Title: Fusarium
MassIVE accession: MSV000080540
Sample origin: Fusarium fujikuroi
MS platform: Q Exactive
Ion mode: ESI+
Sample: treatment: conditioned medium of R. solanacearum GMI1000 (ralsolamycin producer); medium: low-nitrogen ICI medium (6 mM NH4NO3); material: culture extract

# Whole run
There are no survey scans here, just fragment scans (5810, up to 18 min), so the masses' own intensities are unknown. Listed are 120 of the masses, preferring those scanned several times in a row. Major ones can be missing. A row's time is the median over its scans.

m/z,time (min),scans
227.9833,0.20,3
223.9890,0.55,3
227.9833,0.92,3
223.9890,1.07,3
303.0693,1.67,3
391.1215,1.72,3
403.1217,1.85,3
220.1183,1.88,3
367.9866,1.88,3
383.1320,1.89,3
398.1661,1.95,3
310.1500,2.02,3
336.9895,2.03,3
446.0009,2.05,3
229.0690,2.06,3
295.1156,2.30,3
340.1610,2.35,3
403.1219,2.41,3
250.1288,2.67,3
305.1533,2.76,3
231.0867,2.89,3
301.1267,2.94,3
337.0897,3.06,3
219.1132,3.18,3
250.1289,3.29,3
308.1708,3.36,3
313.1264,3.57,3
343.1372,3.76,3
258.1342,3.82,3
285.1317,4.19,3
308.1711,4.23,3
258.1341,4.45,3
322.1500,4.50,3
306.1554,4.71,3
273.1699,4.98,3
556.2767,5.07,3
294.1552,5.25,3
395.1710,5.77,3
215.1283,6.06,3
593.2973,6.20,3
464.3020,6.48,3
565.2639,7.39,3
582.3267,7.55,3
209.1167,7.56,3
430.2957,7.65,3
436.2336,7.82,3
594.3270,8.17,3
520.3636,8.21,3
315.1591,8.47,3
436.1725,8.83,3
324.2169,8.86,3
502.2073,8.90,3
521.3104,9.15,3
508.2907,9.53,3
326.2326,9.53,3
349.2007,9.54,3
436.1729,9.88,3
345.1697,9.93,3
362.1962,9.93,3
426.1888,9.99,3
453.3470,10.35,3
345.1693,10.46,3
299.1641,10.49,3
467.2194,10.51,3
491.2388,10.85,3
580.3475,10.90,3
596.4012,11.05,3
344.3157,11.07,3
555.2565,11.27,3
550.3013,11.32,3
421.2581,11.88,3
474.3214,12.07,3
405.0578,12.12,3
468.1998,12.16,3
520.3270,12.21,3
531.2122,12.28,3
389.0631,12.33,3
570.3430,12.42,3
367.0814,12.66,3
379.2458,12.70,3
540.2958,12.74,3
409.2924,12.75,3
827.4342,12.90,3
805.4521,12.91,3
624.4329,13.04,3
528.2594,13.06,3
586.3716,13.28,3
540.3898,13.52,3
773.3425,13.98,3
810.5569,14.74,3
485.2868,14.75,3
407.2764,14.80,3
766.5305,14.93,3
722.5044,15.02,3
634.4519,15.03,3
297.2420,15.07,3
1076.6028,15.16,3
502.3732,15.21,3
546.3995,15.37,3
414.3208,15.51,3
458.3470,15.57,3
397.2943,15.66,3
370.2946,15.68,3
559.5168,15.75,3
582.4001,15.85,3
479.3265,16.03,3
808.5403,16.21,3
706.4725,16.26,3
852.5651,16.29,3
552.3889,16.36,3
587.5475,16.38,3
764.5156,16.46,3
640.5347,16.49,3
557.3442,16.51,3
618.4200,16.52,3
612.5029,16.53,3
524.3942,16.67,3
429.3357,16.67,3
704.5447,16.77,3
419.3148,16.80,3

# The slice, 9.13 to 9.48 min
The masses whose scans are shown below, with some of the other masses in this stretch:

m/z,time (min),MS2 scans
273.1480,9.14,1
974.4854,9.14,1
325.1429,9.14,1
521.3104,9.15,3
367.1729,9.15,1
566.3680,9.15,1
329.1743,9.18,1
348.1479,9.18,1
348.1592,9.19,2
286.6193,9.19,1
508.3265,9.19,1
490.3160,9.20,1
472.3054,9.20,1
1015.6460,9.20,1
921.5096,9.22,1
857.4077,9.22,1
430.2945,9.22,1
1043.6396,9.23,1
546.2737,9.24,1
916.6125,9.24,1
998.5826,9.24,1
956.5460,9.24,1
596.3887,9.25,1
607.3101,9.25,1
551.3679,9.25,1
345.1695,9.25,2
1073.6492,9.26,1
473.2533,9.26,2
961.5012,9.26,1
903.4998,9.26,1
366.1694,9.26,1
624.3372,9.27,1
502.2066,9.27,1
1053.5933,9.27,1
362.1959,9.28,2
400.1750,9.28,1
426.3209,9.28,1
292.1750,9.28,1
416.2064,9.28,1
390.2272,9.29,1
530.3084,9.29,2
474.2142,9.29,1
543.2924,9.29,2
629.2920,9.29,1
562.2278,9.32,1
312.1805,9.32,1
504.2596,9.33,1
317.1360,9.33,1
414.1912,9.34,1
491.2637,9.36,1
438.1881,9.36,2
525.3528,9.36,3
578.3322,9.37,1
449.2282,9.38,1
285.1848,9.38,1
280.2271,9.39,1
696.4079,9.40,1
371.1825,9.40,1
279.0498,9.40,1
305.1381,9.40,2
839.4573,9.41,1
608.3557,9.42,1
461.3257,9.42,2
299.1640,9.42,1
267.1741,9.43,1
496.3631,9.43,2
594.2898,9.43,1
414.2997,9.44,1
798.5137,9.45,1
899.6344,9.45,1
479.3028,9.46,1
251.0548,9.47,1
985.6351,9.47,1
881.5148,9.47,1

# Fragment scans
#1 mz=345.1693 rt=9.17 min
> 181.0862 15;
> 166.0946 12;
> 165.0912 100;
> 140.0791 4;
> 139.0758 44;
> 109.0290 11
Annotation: The ion is C20H25O5+. Confidence 1.00.
Fragment ions: 181.0862 = C10H13O3+; 165.0912 = C10H13O2+; 139.0758 = C8H11O2+; 109.0290 = C6H5O2+

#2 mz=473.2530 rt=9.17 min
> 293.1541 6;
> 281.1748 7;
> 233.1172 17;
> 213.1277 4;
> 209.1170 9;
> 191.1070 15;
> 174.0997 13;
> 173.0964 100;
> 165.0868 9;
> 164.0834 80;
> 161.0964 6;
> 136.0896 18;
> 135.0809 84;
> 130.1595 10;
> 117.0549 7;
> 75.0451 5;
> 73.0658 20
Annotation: Tentative composition C27H37O7+. Confidence 0.89. Class: Benzene and substituted derivatives.
Fragment ions: 293.1541 = C20H21O2+; 281.1748 = C16H25O4+; 233.1172 = C14H17O3+; 213.1277 = C15H17O+; 209.1170 = C12H17O3+; 191.1070 = C12H15O2+; 173.0964 = C12H13O+; 164.0834 = C10H12O2+•; 161.0964 = C11H13O+; 136.0896 = C9H12O+•; 117.0549 = C5H9O3+; 75.0451 = C3H7O2+; 73.0658 = C4H9O+

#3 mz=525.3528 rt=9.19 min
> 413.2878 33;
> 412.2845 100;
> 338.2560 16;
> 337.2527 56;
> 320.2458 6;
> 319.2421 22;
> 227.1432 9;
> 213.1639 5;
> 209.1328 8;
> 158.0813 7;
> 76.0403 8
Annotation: Ion C28H49N2O7+, likely [M+NH4]+ of C28H45NO7; structure open.

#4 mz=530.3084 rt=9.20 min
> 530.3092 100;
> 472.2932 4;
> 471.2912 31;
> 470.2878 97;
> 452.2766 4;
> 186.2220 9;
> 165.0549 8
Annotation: Comes out with scan 3, and the two masses fit one molecule, C28H45NO7, as [M+NH4]+ there and [M+Na]+ here. The ion is then C28H45NNaO7+.
Fragment ions: 530.3092 = precursor; 470.2878 = C26H41NNaO5+; 452.2766 = C26H39NNaO4+; 186.2220 = C12H28N+; 165.0549 = C9H9O3+

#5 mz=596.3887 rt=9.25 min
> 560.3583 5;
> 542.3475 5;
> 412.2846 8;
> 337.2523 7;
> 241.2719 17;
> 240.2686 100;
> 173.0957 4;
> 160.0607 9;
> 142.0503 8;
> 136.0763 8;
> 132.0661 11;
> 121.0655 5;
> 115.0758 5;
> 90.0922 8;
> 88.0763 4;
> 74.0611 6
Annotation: Fragments with one fitting formula: 142.0503 C6H8NO3+, 136.0763 C8H10NO+, 132.0661 C5H10NO3+, 90.0922 C4H12NO+, 74.0611 C3H8NO+. Formula candidates: C29H59NO9P+ 0.13.

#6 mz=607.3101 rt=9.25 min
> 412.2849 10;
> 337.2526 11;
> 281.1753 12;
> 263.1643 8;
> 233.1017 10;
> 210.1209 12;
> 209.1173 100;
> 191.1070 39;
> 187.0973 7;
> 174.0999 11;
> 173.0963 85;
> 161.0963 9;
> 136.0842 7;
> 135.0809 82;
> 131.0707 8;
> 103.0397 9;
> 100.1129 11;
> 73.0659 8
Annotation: The ion is C32H47O11+. This ion alone may not settle the call. Confidence 0.92.
Fragment ions: 337.2526 = C24H33O+; 281.1753 = C16H25O4+; 263.1643 = C16H23O3+; 233.1017 = C10H17O6+; 209.1173 = C12H17O3+; 191.1070 = C12H15O2+; 187.0973 = C9H15O4+; 173.0963 = C12H13O+; 161.0963 = C11H13O+; 131.0707 = C6H11O3+; 103.0397 = C4H7O3+; 73.0659 = C4H9O+

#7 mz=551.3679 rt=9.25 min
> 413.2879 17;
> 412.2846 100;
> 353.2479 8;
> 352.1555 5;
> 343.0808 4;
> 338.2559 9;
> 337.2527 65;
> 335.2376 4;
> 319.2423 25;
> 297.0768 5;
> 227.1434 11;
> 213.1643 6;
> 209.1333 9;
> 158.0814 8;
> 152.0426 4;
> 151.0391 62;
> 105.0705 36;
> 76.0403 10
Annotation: Ion C30H51N2O7+, likely [M+H]+ of C30H50N2O7; structure open. Confidence 0.70.
Fragment ions: 412.2846 = C23H40O6+•; 297.0768 = C17H13O5+; 227.1434 = C16H19O+; 213.1643 = C16H21+; 209.1333 = C16H17+; 158.0814 = C7H12NO3+; 151.0391 = C8H7O3+; 105.0705 = C8H9+; 76.0403 = C2H6NO2+
Structure candidates for C30H50N2O7 [M+H]+, most likely first: CC(CCC(=O)NCC(=O)O)C1CCC2C3C(O)CC4CC(O)CCC4(C)C3CC(NC(C)(C)C(=O)O)C12C (12%); CC(C)NC(=O)OC1CCC2(C)C(C1)CC(O)C1C2CC(O)C2(C)C(C(C)CCC(=O)NCC(=O)O)CCC12 (3%); something else (85%)

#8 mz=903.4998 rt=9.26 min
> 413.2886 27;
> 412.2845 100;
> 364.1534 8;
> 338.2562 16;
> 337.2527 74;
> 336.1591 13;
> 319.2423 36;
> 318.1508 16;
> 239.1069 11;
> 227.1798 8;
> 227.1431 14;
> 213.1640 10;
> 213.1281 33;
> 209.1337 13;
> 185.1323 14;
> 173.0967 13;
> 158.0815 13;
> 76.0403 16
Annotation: Fragments with one fitting formula: 76.0403 C2H6NO2+.

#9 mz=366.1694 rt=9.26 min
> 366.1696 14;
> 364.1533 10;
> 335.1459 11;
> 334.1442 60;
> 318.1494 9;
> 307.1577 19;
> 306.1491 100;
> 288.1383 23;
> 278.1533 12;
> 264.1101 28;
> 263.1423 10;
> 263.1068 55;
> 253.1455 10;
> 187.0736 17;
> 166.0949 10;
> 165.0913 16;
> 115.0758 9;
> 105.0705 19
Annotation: Tentative composition C22H24NO4+. Confidence 0.79.
Fragment ions: 366.1696 = precursor; 334.1442 = C21H20NO3+; 318.1494 = C21H20NO2+; 307.1577 = C20H21NO2+•; 306.1491 = C20H20NO2+; 288.1383 = C20H18NO+; 278.1533 = C19H20NO+; 263.1068 = C18H15O2+; 165.0913 = C10H13O2+; 115.0758 = C6H11O2+; 105.0705 = C8H9+

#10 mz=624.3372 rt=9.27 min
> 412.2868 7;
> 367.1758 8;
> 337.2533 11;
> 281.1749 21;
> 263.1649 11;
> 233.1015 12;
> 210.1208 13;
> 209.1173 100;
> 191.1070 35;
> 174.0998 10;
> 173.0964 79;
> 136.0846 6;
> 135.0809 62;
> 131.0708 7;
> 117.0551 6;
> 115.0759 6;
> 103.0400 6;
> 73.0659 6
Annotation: Ion C32H50NO11+, likely [M+NH4]+ of C32H46O11; structure open. Confidence 0.95.
Fragment ions: 412.2868 = C26H38NO3+; 367.1758 = C19H27O7+; 337.2533 = C24H33O+; 281.1749 = C16H25O4+; 263.1649 = C16H23O3+; 233.1015 = C10H17O6+; 209.1173 = C12H17O3+; 191.1070 = C12H15O2+; 173.0964 = C12H13O+; 131.0708 = C6H11O3+; 117.0551 = C5H9O3+; 115.0759 = C6H11O2+; 103.0400 = C4H7O3+; 73.0659 = C4H9O+

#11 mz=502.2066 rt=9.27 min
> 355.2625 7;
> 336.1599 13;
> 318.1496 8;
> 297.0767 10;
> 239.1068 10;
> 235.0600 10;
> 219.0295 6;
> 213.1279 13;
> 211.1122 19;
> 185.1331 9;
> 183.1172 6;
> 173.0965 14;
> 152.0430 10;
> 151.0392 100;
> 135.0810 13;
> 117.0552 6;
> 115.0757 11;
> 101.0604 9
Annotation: Ion C26H32NO9+, likely [M+H]+ of C26H31NO9; structure open. Confidence 0.78.
Fragment ions: 336.1599 = C21H22NO3+; 318.1496 = C21H20NO2+; 297.0767 = C17H13O5+; 239.1068 = C16H15O2+; 235.0600 = C12H11O5+; 219.0295 = C11H7O5+; 213.1279 = C15H17O+; 211.1122 = C15H15O+; 185.1331 = C14H17+; 183.1172 = C14H15+; 173.0965 = C12H13O+; 151.0392 = C8H7O3+; 117.0552 = C5H9O3+; 115.0757 = C6H11O2+; 101.0604 = C5H9O2+

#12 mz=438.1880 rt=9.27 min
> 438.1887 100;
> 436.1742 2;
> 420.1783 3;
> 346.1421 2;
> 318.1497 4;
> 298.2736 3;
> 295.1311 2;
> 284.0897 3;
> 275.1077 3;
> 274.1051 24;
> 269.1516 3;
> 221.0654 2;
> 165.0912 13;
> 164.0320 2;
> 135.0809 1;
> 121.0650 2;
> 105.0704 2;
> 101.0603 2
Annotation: Ion C23H29NNaO6+, likely [M+Na]+ of C23H29NO6; structure open. Confidence 0.86.
Fragment ions: 438.1887 = precursor; 420.1783 = C23H27NNaO5+; 346.1421 = C20H21NNaO3+; 318.1497 = C21H20NO2+; 295.1311 = C17H20NaO3+; 284.0897 = C14H15NNaO4+; 274.1051 = C13H17NNaO4+; 269.1516 = C16H22NaO2+; 165.0912 = C10H13O2+; 164.0320 = C6H7NNaO3+; 105.0704 = C8H9+; 101.0603 = C5H9O2+
Structure candidates for C23H29NO6 [M+Na]+, most likely first: CC=C(C=C(C)C=C(C)C=CC=C(C)C(=O)C1C(=O)NC2(O)CCOC12)C(=O)OC (14%); something else (86%)

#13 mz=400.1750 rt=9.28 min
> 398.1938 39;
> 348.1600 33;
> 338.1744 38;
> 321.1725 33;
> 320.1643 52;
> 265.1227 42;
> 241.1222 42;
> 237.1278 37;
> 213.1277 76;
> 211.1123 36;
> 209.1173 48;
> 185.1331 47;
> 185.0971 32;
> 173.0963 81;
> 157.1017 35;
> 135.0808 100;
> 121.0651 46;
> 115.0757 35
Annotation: Tentative composition C22H26NO6+. Confidence 0.82.
Fragment ions: 338.1744 = C21H24NO3+; 321.1725 = C21H23NO2+•; 320.1643 = C21H22NO2+; 265.1227 = C18H17O2+; 241.1222 = C16H17O2+; 237.1278 = C17H17O+; 213.1277 = C15H17O+; 211.1123 = C15H15O+; 209.1173 = C12H17O3+; 185.1331 = C14H17+; 185.0971 = C13H13O+; 173.0963 = C12H13O+; 157.1017 = C12H13+; 115.0757 = C6H11O2+

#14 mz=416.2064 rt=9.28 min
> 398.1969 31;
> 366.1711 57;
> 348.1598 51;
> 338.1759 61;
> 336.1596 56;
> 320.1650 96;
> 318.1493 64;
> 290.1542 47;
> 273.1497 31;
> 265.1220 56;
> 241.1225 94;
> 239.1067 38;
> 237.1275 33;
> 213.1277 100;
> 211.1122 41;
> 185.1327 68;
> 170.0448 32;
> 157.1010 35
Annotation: Tentatively CC=C(C=C(C)C=C(C)C=CC=C(C)C(=O)C1C(=O)NC2(O)CCOC12)C(=O)OC or a related isomer (C23H29NO6, [M+H]+). Confidence 0.51.
Fragment ions: 398.1969 = C23H28NO5+; 366.1711 = C22H24NO4+; 348.1598 = C22H22NO3+; 338.1759 = C21H24NO3+; 336.1596 = C21H22NO3+; 320.1650 = C21H22NO2+; 318.1493 = C21H20NO2+; 290.1542 = C20H20NO+; 273.1497 = C17H21O3+; 265.1220 = C18H17O2+; 241.1225 = C16H17O2+; 239.1067 = C16H15O2+; 237.1275 = C17H17O+; 213.1277 = C15H17O+; 211.1122 = C15H15O+; 185.1327 = C14H17+; 170.0448 = C7H8NO4+; 157.1010 = C12H13+
Structure candidates for C23H29NO6 [M+H]+, most likely first: CC=C(C=C(C)C=C(C)C=CC=C(C)C(=O)C1C(=O)NC2(O)CCOC12)C(=O)OC (20%); something else (80%)

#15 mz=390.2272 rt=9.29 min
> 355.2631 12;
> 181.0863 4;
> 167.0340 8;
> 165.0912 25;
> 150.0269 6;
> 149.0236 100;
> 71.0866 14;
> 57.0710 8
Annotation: Formula candidates: C22H32NO5+ 0.67. Under C22H32NO5+: assigned ions: 181.0863 C10H13O3+, 167.0340 C8H7O4+, 165.0912 C10H13O2+, 149.0236 C8H5O3+, 71.0866 C5H11+, 57.0710 C4H9+.

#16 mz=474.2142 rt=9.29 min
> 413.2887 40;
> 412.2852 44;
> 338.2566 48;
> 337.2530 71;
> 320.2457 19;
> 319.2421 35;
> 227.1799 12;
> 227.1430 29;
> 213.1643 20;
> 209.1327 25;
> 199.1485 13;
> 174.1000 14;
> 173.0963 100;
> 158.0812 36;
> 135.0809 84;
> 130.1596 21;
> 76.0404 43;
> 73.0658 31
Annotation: Tentative composition C25H32NO8+. This scan alone may not settle the call. Confidence 0.62.
Fragment ions: 227.1799 = C17H23+; 227.1430 = C16H19O+; 213.1643 = C16H21+; 209.1327 = C16H17+; 199.1485 = C15H19+; 173.0963 = C12H13O+; 158.0812 = C7H12NO3+; 130.1596 = C8H20N+; 76.0404 = C2H6NO2+; 73.0658 = C4H9O+

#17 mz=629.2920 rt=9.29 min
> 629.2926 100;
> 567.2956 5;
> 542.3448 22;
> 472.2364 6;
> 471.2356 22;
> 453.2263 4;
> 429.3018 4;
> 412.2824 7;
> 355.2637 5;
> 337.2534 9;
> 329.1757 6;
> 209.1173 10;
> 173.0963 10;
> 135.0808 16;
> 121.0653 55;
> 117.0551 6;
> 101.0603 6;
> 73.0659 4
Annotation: Comes out with scan 10, and together they fit one molecule, C32H46O11, as [M+NH4]+ there and [M+Na]+ here. The ion is then C32H46NaO11+.
Fragment ions: 629.2926 = precursor; 567.2956 = C31H44NaO8+; 471.2356 = C25H36NaO7+; 429.3018 = C27H41O4+; 337.2534 = C24H33O+; 329.1757 = C20H25O4+; 209.1173 = C12H17O3+; 173.0963 = C12H13O+; 117.0551 = C5H9O3+; 101.0603 = C5H9O2+; 73.0659 = C4H9O+

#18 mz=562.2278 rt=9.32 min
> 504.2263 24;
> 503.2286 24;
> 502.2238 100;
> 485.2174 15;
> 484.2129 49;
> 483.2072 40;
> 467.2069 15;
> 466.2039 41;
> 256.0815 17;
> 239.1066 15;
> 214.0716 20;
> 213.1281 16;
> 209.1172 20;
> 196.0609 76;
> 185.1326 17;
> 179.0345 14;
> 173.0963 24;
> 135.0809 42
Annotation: Tentative composition C28H36NO11+. Confidence 0.82.
Fragment ions: 502.2238 = C27H34O9+•; 484.2129 = C27H32O8+•; 256.0815 = C11H14NO6+; 239.1066 = C16H15O2+; 214.0716 = C9H12NO5+; 213.1281 = C15H17O+; 209.1172 = C12H17O3+; 196.0609 = C9H10NO4+; 185.1326 = C14H17+; 179.0345 = C9H7O4+; 173.0963 = C12H13O+

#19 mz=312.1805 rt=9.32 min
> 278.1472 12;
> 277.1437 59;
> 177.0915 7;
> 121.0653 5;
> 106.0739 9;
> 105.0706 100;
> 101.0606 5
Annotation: Ion C16H26NO5+, likely [M+NH4]+ of C16H22O5; structure open. Confidence 0.98.
Fragment ions: 277.1437 = C16H21O4+; 177.0915 = C11H13O2+; 105.0706 = C8H9+; 101.0606 = C5H9O2+

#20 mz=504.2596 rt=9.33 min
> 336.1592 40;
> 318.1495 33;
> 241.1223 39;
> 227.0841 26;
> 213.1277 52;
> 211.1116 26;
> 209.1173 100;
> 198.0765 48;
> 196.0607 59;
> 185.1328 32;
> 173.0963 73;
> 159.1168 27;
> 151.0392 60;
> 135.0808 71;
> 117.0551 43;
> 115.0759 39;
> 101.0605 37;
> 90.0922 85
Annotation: Ion C27H38NO8+, likely [M+H]+ of C27H37NO8; structure open. Confidence 0.74.
Fragment ions: 336.1592 = C18H24O6+•; 241.1223 = C16H17O2+; 213.1277 = C15H17O+; 211.1116 = C15H15O+; 209.1173 = C12H17O3+; 198.0765 = C9H12NO4+; 196.0607 = C9H10NO4+; 185.1328 = C14H17+; 173.0963 = C12H13O+; 159.1168 = C12H15+; 151.0392 = C8H7O3+; 117.0551 = C5H9O3+; 115.0759 = C6H11O2+; 101.0605 = C5H9O2+; 90.0922 = C4H12NO+

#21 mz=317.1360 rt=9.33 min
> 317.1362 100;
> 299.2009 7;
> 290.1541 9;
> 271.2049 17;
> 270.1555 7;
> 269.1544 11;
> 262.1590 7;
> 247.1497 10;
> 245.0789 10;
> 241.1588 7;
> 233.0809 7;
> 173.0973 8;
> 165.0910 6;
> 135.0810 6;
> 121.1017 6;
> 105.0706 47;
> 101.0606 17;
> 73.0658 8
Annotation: Appears at about the same time as scan 19, and together they fit one molecule, C16H22O5, as [M+NH4]+ there and [M+Na]+ here. So this ion is probably C16H22NaO5+.
Fragment ions: 317.1362 = precursor; 245.0789 = C12H14NaO4+; 233.0809 = C13H13O4+; 173.0973 = C12H13O+; 165.0910 = C10H13O2+; 121.1017 = C9H13+; 105.0706 = C8H9+; 101.0606 = C5H9O2+; 73.0658 = C4H9O+

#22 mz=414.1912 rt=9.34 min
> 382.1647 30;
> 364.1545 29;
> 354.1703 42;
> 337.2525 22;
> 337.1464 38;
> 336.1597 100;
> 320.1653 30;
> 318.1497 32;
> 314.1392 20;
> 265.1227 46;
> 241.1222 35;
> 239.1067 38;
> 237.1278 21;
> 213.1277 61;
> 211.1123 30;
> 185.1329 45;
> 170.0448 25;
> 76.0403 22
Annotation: Ion C23H28NO6+, likely [M+H]+ of C23H27NO6; structure open. Confidence 0.80.
Fragment ions: 382.1647 = C22H24NO5+; 364.1545 = C22H22NO4+; 354.1703 = C21H24NO4+; 336.1597 = C21H22NO3+; 320.1653 = C21H22NO2+; 318.1497 = C21H20NO2+; 314.1392 = C18H20NO4+; 265.1227 = C18H17O2+; 241.1222 = C16H17O2+; 239.1067 = C16H15O2+; 237.1278 = C17H17O+; 213.1277 = C15H17O+; 211.1123 = C15H15O+; 185.1329 = C14H17+; 170.0448 = C7H8NO4+; 76.0403 = C2H6NO2+

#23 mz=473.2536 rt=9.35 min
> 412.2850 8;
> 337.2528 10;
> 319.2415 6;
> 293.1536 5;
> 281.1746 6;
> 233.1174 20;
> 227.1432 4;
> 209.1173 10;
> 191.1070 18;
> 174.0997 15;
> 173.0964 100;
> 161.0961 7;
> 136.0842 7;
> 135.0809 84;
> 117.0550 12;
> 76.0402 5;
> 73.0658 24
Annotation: Tentative composition C27H37O7+. Confidence 0.89. Class: Benzene and substituted derivatives.
Fragment ions: 337.2528 = C24H33O+; 319.2415 = C24H31+; 293.1536 = C20H21O2+; 281.1746 = C16H25O4+; 233.1174 = C14H17O3+; 227.1432 = C16H19O+; 209.1173 = C12H17O3+; 191.1070 = C12H15O2+; 173.0964 = C12H13O+; 161.0961 = C11H13O+; 117.0550 = C5H9O3+; 73.0658 = C4H9O+

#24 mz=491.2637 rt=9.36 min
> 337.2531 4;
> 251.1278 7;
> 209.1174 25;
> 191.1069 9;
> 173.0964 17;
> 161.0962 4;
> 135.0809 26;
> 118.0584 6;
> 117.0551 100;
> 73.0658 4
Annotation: Ion C27H39O8+, likely [M+H]+ of C27H38O8; structure open. Confidence 0.99. Class: Benzene and substituted derivatives.
Fragment ions: 337.2531 = C24H33O+; 251.1278 = C14H19O4+; 209.1174 = C12H17O3+; 191.1069 = C12H15O2+; 173.0964 = C12H13O+; 161.0962 = C11H13O+; 117.0551 = C5H9O3+; 73.0658 = C4H9O+

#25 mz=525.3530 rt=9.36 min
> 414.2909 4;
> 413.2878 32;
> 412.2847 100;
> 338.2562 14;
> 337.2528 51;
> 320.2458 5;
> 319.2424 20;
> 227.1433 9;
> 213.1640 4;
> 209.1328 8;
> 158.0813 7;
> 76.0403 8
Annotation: Ion C28H49N2O7+, likely [M+NH4]+ of C28H45NO7; structure open.

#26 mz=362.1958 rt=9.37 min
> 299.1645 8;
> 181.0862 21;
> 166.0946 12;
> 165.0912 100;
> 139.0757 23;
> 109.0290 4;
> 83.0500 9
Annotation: Ion C20H28NO5+, likely [M+NH4]+ of C20H24O5; structure open. Confidence 0.90.
Fragment ions: 299.1645 = C19H23O3+; 181.0862 = C10H13O3+; 165.0912 = C10H13O2+; 139.0757 = C8H11O2+; 109.0290 = C6H5O2+; 83.0500 = C5H7O+

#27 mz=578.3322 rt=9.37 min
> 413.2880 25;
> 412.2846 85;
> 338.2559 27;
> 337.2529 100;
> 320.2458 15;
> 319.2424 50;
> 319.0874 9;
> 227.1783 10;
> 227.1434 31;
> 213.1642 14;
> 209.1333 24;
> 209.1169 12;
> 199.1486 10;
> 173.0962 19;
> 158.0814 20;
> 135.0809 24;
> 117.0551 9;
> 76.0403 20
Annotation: Fragments with one fitting formula: 117.0551 C5H9O3+, 76.0403 C2H6NO2+.

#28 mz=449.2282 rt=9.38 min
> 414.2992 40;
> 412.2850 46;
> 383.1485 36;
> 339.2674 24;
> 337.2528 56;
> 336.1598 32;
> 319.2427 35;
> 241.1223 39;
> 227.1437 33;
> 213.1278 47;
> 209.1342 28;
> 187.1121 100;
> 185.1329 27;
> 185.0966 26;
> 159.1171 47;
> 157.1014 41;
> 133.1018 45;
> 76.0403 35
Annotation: Likely calcium adduct ion: CaC17H37N4O7+. Confidence 0.50.

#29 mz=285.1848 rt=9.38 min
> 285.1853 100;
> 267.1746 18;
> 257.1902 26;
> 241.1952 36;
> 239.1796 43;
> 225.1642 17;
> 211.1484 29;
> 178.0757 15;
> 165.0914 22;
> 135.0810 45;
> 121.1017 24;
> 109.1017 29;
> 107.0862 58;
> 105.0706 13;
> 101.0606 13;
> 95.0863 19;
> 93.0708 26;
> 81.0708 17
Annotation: The ion is C19H25O2+. Confidence 1.00.
Fragment ions: 285.1853 = precursor; 267.1746 = C19H23O+; 257.1902 = C18H25O+; 241.1952 = C18H25+; 239.1796 = C18H23+; 225.1642 = C17H21+; 211.1484 = C16H19+; 165.0914 = C10H13O2+; 121.1017 = C9H13+; 109.1017 = C8H13+; 107.0862 = C8H11+; 105.0706 = C8H9+; 101.0606 = C5H9O2+; 95.0863 = C7H11+; 93.0708 = C7H9+; 81.0708 = C6H9+

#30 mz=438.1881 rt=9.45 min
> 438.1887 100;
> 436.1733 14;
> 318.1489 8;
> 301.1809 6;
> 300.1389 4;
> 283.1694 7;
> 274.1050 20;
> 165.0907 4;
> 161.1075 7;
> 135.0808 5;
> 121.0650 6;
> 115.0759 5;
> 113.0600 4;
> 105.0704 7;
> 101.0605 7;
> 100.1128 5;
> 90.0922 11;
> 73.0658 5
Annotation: Ion C23H29NNaO6+, likely [M+Na]+ of C23H29NO6; structure open. This scan alone may not settle the call. Confidence 0.80.
Fragment ions: 438.1887 = precursor; 301.1809 = C19H25O3+; 300.1389 = C21H18NO+; 283.1694 = C19H23O2+; 274.1050 = C13H17NNaO4+; 165.0907 = C10H13O2+; 115.0759 = C6H11O2+; 113.0600 = C6H9O2+; 105.0704 = C8H9+; 101.0605 = C5H9O2+; 100.1128 = C6H14N+; 90.0922 = C4H12NO+; 73.0658 = C4H9O+
Structure candidates for C23H29NO6 [M+Na]+, most likely first: CC=C(C=C(C)C=C(C)C=CC=C(C)C(=O)C1C(=O)NC2(O)CCOC12)C(=O)OC (10%); something else (90%)

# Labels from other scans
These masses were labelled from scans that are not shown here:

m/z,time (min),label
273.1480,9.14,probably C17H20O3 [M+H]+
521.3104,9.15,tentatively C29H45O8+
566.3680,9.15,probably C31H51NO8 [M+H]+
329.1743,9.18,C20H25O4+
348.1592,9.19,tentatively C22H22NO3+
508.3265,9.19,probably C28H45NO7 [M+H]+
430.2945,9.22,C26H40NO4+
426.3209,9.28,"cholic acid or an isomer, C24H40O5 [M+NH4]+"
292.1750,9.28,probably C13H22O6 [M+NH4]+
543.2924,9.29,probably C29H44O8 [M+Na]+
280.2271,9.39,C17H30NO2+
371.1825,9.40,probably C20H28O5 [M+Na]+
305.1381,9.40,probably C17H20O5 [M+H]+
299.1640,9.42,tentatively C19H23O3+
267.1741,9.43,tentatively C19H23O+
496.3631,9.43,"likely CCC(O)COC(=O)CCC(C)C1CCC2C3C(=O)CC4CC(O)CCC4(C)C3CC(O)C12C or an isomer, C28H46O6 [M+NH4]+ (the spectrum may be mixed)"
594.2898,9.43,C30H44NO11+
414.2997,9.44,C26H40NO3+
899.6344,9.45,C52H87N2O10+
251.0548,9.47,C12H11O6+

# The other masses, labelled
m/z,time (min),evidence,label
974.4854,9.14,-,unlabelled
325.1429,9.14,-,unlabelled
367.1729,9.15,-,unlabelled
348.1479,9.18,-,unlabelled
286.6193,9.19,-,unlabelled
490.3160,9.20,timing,probably [M+H-H2O]+ of the molecule that gives 508.3265 (C28H45NO7)
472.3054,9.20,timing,probably [M+H-2H2O]+ of the molecule that gives 508.3265 (C28H45NO7)
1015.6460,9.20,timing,probably [2M+H]+ of the molecule that gives 508.3265 (C28H45NO7)
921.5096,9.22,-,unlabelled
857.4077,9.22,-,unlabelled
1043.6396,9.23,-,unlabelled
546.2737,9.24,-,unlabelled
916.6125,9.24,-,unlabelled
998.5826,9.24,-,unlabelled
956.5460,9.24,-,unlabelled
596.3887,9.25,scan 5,unlabelled
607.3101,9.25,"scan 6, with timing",probably [M+H]+ of the molecule that gives 624.3372 (C32H46O11)
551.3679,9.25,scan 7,probably C30H50N2O7 [M+H]+
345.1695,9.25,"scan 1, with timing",probably [M+H]+ of the molecule that gives 362.1959 (C20H24O5)
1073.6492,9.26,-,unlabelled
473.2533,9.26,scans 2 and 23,tentatively C27H37O7+
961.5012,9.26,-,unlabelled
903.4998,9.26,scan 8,unlabelled
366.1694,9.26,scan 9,tentatively C22H24NO4+
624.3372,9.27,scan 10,probably C32H46O11 [M+NH4]+
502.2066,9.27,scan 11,probably C26H31NO9 [M+H]+
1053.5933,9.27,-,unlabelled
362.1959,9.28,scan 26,probably C20H24O5 [M+NH4]+
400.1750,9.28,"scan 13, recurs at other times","tentatively C22H26NO6+ (perhaps background, or a peak's tail)"
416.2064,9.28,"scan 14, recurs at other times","tentatively CC=C(C=C(C)C=C(C)C=CC=C(C)C(=O)C1C(=O)NC2(O)CCOC12)C(=O)OC or an isomer, C23H29NO6 [M+H]+ (perhaps background, or a peak's tail)"
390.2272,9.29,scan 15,unlabelled
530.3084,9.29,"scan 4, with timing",probably [M+Na]+ of the molecule that gives 525.3528 (C28H45NO7)
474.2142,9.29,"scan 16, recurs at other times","tentatively C25H32NO8+ (perhaps background, or a peak's tail)"
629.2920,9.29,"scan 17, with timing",probably [M+Na]+ of the molecule that gives 624.3372 (C32H46O11)
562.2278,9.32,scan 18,tentatively C28H36NO11+
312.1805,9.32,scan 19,probably C16H22O5 [M+NH4]+
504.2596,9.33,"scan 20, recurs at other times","probably C27H37NO8 [M+H]+ (perhaps background, or a peak's tail)"
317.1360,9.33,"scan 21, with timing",probably [M+Na]+ of the molecule that gives 312.1805 (C16H22O5)
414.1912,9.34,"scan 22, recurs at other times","probably C23H27NO6 [M+H]+ (perhaps background, or a peak's tail)"
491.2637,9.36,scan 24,probably C27H38O8 [M+H]+
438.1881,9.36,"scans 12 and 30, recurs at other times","probably C23H29NO6 [M+Na]+ (perhaps background, or a peak's tail)"
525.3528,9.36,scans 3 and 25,probably C28H45NO7 [M+NH4]+
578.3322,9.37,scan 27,unlabelled
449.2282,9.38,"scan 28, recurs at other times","probably a calcium adduct ion (perhaps background, or a peak's tail)"
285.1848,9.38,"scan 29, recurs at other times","C19H25O2+ (perhaps background, or a peak's tail)"
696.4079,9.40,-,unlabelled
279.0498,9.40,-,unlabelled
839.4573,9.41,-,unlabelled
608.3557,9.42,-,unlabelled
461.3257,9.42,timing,probably [M+H-H2O]+ of the molecule that gives 496.3631 (C28H46O6)
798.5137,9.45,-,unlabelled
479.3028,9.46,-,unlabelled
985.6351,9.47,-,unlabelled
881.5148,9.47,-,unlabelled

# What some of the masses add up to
- At 9.19 min, 4 masses probably come from one molecule, C28H45NO7: 508.3265 [M+H]+, 490.3160 [M+H-H2O]+, 472.3054 [M+H-2H2O]+ and 1015.6460 [2M+H]+.
- At 9.27 min, 3 masses probably come from one molecule, C32H46O11: 624.3372 [M+NH4]+, 607.3101 [M+H]+ and 629.2920 [M+Na]+.
- At 9.28 min, 2 masses probably come from one molecule, C20H24O5: 362.1959 [M+NH4]+ and 345.1695 [M+H]+.
- At 9.32 min, 2 masses probably come from one molecule, C16H22O5: 312.1805 [M+NH4]+ and 317.1360 [M+Na]+.
- At 9.36 min, 2 masses probably come from one molecule, C28H45NO7: 525.3528 [M+NH4]+ and 530.3084 [M+Na]+.
- At 9.43 min, 2 masses probably come from one molecule, likely CCC(O)COC(=O)CCC(C)C1CCC2C3C(=O)CC4CC(O)CCC4(C)C3CC(O)C12C or an isomer (C28H46O6): 496.3631 [M+NH4]+ and 461.3257 [M+H-H2O]+.